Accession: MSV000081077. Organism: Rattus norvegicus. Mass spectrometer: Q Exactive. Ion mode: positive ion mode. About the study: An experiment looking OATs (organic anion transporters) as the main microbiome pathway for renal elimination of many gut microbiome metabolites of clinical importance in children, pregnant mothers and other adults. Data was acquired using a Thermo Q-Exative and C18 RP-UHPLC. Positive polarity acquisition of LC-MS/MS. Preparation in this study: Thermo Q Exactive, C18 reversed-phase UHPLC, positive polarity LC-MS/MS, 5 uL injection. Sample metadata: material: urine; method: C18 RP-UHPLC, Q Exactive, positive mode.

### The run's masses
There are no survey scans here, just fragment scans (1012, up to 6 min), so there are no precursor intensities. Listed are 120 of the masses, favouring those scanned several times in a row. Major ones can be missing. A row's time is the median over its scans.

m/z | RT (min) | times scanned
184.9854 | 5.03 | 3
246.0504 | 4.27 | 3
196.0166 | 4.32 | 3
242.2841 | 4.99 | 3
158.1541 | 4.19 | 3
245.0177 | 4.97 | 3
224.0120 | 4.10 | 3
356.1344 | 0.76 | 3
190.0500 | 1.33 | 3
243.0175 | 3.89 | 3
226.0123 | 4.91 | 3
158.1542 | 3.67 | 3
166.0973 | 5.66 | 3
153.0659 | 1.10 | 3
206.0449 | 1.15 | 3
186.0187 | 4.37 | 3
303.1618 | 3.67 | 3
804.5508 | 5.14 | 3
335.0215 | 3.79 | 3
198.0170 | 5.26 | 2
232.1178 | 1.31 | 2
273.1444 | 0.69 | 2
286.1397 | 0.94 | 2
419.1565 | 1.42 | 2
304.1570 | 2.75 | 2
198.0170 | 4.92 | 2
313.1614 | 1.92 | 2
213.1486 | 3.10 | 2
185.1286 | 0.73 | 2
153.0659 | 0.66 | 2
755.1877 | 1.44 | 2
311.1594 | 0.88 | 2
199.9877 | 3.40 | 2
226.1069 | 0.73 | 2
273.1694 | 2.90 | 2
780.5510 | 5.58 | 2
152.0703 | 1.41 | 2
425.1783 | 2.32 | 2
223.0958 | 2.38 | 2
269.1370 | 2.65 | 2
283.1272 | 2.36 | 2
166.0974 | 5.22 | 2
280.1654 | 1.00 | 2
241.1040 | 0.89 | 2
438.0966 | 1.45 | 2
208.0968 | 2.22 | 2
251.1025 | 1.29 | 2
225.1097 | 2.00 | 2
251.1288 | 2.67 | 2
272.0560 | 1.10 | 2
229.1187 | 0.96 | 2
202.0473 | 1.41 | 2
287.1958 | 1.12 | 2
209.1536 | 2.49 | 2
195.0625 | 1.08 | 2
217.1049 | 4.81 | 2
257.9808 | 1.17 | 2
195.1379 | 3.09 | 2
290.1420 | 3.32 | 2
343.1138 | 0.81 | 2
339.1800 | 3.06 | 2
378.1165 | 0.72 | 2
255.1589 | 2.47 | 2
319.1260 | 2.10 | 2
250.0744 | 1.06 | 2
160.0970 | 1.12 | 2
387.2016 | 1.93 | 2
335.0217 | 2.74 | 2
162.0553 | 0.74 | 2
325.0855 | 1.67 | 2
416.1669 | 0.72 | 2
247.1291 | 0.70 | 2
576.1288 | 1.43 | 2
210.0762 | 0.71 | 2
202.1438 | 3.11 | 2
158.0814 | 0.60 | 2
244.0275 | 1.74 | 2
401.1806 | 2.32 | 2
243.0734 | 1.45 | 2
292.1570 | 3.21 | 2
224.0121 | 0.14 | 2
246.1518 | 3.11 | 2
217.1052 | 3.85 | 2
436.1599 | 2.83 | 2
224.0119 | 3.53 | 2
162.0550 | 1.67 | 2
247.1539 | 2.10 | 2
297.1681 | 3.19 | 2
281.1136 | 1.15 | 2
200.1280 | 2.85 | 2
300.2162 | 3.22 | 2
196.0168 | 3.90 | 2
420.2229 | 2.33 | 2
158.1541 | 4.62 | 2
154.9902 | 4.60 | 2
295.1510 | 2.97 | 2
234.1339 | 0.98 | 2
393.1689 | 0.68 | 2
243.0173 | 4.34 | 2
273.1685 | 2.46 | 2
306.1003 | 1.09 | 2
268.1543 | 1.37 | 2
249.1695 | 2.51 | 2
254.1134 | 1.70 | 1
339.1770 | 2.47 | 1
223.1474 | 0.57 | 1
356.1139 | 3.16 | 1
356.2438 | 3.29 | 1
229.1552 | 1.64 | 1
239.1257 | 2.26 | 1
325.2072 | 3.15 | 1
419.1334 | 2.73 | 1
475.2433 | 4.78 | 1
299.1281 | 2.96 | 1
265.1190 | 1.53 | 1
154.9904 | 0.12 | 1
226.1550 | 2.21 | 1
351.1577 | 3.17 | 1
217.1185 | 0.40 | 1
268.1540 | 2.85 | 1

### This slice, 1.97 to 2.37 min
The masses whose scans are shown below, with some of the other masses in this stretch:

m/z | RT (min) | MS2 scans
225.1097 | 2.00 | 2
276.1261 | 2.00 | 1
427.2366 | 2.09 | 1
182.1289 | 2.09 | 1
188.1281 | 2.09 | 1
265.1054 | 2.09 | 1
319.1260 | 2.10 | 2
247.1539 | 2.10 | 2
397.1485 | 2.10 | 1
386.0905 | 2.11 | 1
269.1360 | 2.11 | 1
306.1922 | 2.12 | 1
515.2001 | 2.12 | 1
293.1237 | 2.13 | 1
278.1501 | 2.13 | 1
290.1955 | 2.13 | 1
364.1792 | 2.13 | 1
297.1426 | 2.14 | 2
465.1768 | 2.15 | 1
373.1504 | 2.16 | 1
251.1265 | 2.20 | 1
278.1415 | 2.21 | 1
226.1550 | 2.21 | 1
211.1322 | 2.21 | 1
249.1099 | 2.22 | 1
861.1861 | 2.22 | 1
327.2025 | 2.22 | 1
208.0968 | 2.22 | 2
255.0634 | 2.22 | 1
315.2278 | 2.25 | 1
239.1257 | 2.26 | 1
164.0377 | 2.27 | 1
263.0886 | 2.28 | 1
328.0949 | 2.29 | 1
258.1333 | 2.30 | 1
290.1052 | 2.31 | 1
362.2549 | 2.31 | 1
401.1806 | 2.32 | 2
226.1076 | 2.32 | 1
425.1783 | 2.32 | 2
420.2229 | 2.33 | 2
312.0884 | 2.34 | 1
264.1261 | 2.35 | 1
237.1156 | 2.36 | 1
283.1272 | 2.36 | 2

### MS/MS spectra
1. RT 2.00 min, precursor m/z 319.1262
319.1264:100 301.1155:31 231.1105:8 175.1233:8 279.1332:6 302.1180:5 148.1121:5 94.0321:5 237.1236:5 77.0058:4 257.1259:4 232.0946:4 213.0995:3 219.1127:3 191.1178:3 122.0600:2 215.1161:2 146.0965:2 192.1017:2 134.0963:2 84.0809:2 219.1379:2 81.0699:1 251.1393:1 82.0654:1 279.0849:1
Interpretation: Likely formula C14H20N2O5 ([M+Na]+, ion C14H20N2NaO5+).
Assigned peaks:
81.0699: C6H9+
82.0654: C5H8N+
84.0809: C5H10N+
122.0600: C7H8NO+
134.0963: C9H12N+
146.0965: C10H12N+
148.1121: C10H14N+
175.1233: C11H15N2+
191.1178: C11H15N2O+
192.1017: C11H14NO2+
213.0995: C11H14N2NaO+
215.1161: C11H16N2NaO+
219.1127: C12H15N2O2+
231.1105: C11H16N2NaO2+ (C3H4O3 lost)
232.0946: C11H15NNaO3+ (C3H5NO2 lost)
237.1236: C12H17N2O3+ (C2H3NaO2 lost)
251.1393: C13H19N2O3+ (CHNaO2 lost)
257.1259: C13H18N2NaO2+ (CH2O3 lost)
301.1155: C14H18N2NaO4+ (H2O lost)
319.1264: precursor
Chance of each structure for C14H20N2O5 [M+Na]+:
CC(=O)NC(CCCCn1c(C=O)ccc1CO)C(=O)O (in silico): 16%
CC=CC1CC(C(=O)O)N2C(=O)CC(O)C(NC(C)=O)C12: 7%
CC(=O)NC(CCCC[n+]1cc([O-])ccc1CO)C(=O)O: 3%
other: 74%

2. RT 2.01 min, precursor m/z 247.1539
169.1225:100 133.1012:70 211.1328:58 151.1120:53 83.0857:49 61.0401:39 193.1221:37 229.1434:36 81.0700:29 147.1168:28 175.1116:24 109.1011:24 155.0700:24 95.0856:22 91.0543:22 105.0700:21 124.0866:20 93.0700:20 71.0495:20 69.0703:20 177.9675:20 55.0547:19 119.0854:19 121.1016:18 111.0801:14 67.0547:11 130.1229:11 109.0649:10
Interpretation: Likely formula C12H22O5 ([M+H]+, ion C12H23O5+).
Assigned peaks:
55.0547: C4H7+
67.0547: C5H7+
69.0703: C5H9+
71.0495: C4H7O+
81.0700: C6H9+
83.0857: C6H11+
91.0543: C7H7+
93.0700: C7H9+
95.0856: C7H11+
105.0700: C8H9+
109.0649: C7H9O+
109.1011: C8H13+
111.0801: C7H11O+
119.0854: C9H11+
121.1016: C9H13+
133.1012: C10H13+
147.1168: C11H15+
151.1120: C10H15O+
169.1225: C10H17O2+ (C2H6O3 lost)
175.1116: C12H15O+
193.1221: C12H17O2+ (3 H2O lost)
211.1328: C12H19O3+ (2 H2O lost)
229.1434: C12H21O4+ (H2O lost)

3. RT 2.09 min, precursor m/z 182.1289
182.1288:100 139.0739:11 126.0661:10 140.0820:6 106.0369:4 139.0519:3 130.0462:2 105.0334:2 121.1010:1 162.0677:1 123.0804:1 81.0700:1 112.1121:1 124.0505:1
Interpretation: Likely formula C9H15N3O ([M+H]+, ion C9H16N3O+).
Assigned peaks:
81.0700: C6H9+
112.1121: C7H14N+ (C2H2N2O lost)
123.0804: C8H11O+ (CH5N3 lost)
124.0505: C5H6N3O+ (C4H10 lost)
126.0661: C5H8N3O+ (C4H8 lost)
139.0739: C6H9N3O+•
140.0820: C6H10N3O+ (C3H6 lost)
182.1288: precursor

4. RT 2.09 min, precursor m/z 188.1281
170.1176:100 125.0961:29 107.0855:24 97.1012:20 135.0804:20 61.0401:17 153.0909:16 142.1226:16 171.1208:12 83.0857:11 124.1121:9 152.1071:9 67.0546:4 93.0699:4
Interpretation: [M+H]+ of C9H17NO3; best candidate, uncertain: 9-amino-9-oxononanoic acid, NC(=O)CCCCCCCC(=O)O.
Assigned peaks:
67.0546: C5H7+
83.0857: C6H11+
93.0699: C7H9+
97.1012: C7H13+ (C2H5NO3 lost)
107.0855: C8H11+
124.1121: C8H14N+ (CH2O2 + H2O lost)
125.0961: C8H13O+ (CH5NO2 lost)
135.0804: C9H11O+ (2 H2O + NH3 lost)
142.1226: C8H16NO+ (CH2O2 lost)
152.1071: C9H14NO+ (2 H2O lost)
153.0909: C9H13O2+ (H2O + NH3 lost)
170.1176: C9H16NO2+ (H2O lost)
Chance of each structure for C9H17NO3 [M+H]+:
9-amino-9-oxononanoic acid, NC(=O)CCCCCCCC(=O)O: 51%
8-amino-7-oxononanoic acid, CC(N)C(=O)CCCCCC(=O)O: 7%
8-amino-2-methyl-8-oxooctanoic acid, CC(CCCCCC(N)=O)C(=O)O: 5%
other: 37%

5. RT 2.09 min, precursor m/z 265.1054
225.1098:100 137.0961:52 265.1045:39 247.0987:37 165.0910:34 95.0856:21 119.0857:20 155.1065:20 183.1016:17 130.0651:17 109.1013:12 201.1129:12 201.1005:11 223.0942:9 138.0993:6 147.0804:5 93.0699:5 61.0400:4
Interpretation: Ion formula probably C12H18NaO5+.
Assigned peaks:
93.0699: C7H9+
95.0856: C7H11+
109.1013: C8H13+
119.0857: C9H11+
137.0961: C9H13O+
147.0804: C10H11O+
155.1065: C9H15O2+
165.0910: C10H13O2+
183.1016: C10H15O3+ (C2H3NaO2 lost)
201.1129: C10H17O4+ (C2HNaO lost)
223.0942: C10H16NaO4+ (C2H2O lost)
265.1045: precursor

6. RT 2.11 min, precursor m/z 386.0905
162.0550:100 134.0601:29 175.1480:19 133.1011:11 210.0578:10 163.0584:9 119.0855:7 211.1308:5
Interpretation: Precursor loses C6H8O6 to 210.0578. Small ions: 133.1011 C10H13+, 119.0855 C9H11+. No confident formula. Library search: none.

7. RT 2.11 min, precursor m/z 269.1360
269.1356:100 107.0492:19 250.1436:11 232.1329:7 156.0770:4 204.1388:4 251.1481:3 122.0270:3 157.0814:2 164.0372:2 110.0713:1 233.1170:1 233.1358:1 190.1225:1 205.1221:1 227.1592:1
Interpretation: Appears at about the same time as scan 2, and the two masses fit one molecule, C12H22O5, as [M+H]+ there and [M+Na]+ here. That would make the ion C12H22NaO5+.

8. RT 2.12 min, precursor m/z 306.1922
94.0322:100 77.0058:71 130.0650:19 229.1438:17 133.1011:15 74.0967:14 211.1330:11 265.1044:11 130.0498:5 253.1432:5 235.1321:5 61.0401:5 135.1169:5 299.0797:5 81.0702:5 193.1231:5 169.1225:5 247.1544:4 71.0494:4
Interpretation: Small ions: 133.1011 C10H13+, 130.0650 C9H8N+, 130.0498 C5H8NO3+, 74.0967 C4H12N+. Possible markers: 130.0650 (indole methylene). No confident formula. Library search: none.

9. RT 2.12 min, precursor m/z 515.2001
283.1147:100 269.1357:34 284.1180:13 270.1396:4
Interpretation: No confident formula. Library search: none.

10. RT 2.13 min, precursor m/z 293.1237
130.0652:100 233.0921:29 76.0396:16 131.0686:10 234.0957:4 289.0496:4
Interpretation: Small ions: 130.0652 C9H8N+, 76.0396 C2H6NO2+. Possible markers: 130.0652 (indole methylene). Formula candidates: C13H17N4O4+, score 0.12. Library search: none.

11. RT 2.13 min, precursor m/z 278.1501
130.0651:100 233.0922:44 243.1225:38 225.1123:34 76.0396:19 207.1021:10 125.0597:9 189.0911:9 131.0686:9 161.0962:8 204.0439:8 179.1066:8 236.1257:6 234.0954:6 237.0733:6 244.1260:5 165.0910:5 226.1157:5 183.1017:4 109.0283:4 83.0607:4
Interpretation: Precursor loses C2H7N to 233.0922. Small ions: 130.0651 C9H8N+, 76.0396 C2H6NO2+. Possible markers: 130.0651 (indole methylene). No confident formula. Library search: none.

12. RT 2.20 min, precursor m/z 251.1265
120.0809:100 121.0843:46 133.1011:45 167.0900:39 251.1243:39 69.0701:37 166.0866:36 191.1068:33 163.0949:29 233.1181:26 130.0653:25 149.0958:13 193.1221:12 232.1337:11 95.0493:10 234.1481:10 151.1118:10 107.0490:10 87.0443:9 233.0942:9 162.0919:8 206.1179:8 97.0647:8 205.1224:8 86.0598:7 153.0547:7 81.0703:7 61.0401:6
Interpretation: Small ions: 153.0547 C8H9O3+, 133.1011 C10H13+, 130.0653 C9H8N+, 120.0809 C8H10N+, 95.0493 C6H7O+, 87.0443 C4H7O2+, 86.0598 C4H8NO+, 81.0703 C6H9+, 69.0701 C5H9+. Possible markers: 130.0653 (indole methylene), 120.0809 (phenylalanine immonium). No confident formula. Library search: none.

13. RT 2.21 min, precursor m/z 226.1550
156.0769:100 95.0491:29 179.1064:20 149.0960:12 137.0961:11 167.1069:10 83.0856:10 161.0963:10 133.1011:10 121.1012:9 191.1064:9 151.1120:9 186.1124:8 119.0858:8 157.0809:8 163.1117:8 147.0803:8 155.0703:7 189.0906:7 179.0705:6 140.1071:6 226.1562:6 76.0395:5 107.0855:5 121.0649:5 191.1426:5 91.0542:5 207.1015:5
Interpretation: Likely formula C11H19N3O2 ([M+H]+, ion C11H20N3O2+). A better scan would help confirm this.
Assigned peaks:
76.0395: C2H6NO2+
83.0856: C6H11+
91.0542: C7H7+
95.0491: C6H7O+
107.0855: C8H11+
119.0858: C9H11+
121.0649: C8H9O+
121.1012: C9H13+
133.1011: C10H13+ (CH7N3O2 lost)
137.0961: C9H13O+ (C2H7N3O lost)
140.1071: C8H14NO+ (C3H6N2O lost)
147.0803: C10H11O+
149.0960: C10H13O+ (CH7N3O lost)
151.1120: C10H15O+ (CH5N3O lost)
156.0769: C6H10N3O2+ (C5H10 lost)
167.1069: C10H15O2+ (CH5N3 lost)
226.1562: precursor
Chance of each structure for C11H19N3O2 [M+H]+:
CC(C)=CCCC(C(=O)O)C1CNC(N)=N1: 13%
CC1CCCC(C2CNC(N)=N2)C(=O)OC1: 3%
other: 84%

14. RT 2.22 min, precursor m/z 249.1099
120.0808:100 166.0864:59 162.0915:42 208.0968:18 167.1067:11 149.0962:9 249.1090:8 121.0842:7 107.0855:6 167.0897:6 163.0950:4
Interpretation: Small ions: 149.0962 C10H13O+, 120.0808 C8H10N+, 107.0855 C8H11+. Possible markers: 120.0808 (phenylalanine immonium). No confident formula. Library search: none.

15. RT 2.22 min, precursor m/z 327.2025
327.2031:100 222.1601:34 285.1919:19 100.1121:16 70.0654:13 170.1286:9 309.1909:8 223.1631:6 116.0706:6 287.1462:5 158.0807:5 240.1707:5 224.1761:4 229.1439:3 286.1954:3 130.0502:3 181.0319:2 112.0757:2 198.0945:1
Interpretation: Likely formula C15H26N4O4 ([M+H]+, ion C15H27N4O4+).
Assigned peaks:
70.0654: C4H8N+
100.1121: C6H14N+
112.0757: C6H10NO+
116.0706: C5H10NO2+
130.0502: C5H8NO3+
158.0807: C7H12NO3+
170.1286: C8H16N3O+
222.1601: C12H20N3O+
224.1761: C12H22N3O+
240.1707: C12H22N3O2+ (C3H5NO2 lost)
285.1919: C13H25N4O3+ (C2H2O lost)
309.1909: C15H25N4O3+ (H2O lost)
327.2031: precursor

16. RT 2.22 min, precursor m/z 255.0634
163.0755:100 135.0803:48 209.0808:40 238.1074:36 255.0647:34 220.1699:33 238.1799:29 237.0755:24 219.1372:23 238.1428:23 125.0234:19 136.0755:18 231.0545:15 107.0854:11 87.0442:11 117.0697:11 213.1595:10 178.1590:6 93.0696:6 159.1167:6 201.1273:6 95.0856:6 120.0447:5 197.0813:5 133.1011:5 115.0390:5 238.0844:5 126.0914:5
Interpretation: Small ions: 125.0234 C6H5O3+, 117.0697 C9H9+, 95.0856 C7H11+, 93.0696 C7H9+, 87.0442 C4H7O2+. No confident formula. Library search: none.

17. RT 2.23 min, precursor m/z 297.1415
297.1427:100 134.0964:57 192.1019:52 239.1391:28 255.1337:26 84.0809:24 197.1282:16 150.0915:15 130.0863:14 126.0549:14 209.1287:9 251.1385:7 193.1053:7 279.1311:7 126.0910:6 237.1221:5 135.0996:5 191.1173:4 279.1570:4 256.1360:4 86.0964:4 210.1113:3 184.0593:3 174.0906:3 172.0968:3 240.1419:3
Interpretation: Precursor loses H2O to 279.1311. Small ions: 134.0964 C9H12N+, 86.0964 C5H12N+, 84.0809 C5H10N+. Possible markers: 84.0809 (lysine or pipecolate immonium). Formula candidates: C12H22N2NaO5+, score 0.12. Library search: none.

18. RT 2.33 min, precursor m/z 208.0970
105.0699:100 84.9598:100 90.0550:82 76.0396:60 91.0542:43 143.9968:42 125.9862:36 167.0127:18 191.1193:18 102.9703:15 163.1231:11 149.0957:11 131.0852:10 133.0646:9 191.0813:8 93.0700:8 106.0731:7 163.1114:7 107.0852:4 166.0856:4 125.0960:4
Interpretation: Likely formula C11H13NO3 ([M+H]+, ion C11H14NO3+).
Assigned peaks:
76.0396: C2H6NO2+
90.0550: C3H8NO2+
91.0542: C7H7+
93.0700: C7H9+
105.0699: C8H9+
107.0852: C8H11+
125.0960: C8H13O+ (C3HNO2 lost)
131.0852: C10H11+ (CH3NO3 lost)
133.0646: C9H9O+ (C2H5NO2 lost)
149.0957: C10H13O+ (CHNO2 lost)
166.0856: C9H12NO2+ (C2H2O lost)
Chance of each structure for C11H13NO3 [M+H]+:
Phenylpropionylglycine, O=C(O)CNC(=O)CCc1ccccc1: 16%
other: 84%

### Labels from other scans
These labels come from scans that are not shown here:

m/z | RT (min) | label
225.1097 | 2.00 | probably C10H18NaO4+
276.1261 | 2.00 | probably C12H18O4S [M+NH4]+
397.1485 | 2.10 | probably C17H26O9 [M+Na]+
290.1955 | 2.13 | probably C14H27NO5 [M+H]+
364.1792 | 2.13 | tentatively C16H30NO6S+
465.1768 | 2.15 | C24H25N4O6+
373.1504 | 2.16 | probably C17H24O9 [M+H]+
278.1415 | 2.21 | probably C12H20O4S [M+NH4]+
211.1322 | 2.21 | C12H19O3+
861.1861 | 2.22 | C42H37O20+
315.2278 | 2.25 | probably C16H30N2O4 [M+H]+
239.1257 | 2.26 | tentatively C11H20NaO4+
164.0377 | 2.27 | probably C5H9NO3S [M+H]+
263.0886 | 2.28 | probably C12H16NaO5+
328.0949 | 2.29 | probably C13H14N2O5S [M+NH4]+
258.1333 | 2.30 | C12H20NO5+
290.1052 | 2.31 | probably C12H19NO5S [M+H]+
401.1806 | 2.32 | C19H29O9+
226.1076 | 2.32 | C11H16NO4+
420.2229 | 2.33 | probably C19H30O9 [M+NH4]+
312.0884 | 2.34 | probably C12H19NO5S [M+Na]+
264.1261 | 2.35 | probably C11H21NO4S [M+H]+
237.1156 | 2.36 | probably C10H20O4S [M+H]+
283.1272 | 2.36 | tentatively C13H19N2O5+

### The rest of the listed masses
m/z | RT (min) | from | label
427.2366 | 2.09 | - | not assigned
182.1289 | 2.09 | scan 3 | probably C9H15N3O [M+H]+
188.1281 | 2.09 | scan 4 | tentatively 9-amino-9-oxononanoic acid, C9H17NO3 [M+H]+
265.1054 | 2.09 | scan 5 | tentatively C12H18NaO5+
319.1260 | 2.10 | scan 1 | probably C14H20N2O5 [M+Na]+
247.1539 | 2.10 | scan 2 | probably C12H22O5 [M+H]+
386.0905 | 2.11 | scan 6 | not assigned
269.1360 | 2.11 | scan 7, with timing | probably [M+Na]+ of the molecule that gives 247.1539 (C12H22O5)
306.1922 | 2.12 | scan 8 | not assigned
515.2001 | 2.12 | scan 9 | not assigned
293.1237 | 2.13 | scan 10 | not assigned
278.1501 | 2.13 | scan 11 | not assigned
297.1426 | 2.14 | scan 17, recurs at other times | not assigned (perhaps background, or a peak's tail)
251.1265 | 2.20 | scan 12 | not assigned
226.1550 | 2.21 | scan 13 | probably C11H19N3O2 [M+H]+
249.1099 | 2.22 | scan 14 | not assigned
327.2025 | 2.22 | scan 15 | probably C15H26N4O4 [M+H]+
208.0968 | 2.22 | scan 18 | probably C11H13NO3 [M+H]+
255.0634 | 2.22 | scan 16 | not assigned
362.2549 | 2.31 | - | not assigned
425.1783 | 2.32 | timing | probably [M+Na]+ of the molecule that gives 420.2229 (C19H30O9)

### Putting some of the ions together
- At 2.10 min, 2 masses probably come from one molecule, C12H22O5: 247.1539 [M+H]+ and 269.1360 [M+Na]+.
- At 2.33 min, 2 masses probably come from one molecule, C19H30O9: 420.2229 [M+NH4]+ and 425.1783 [M+Na]+.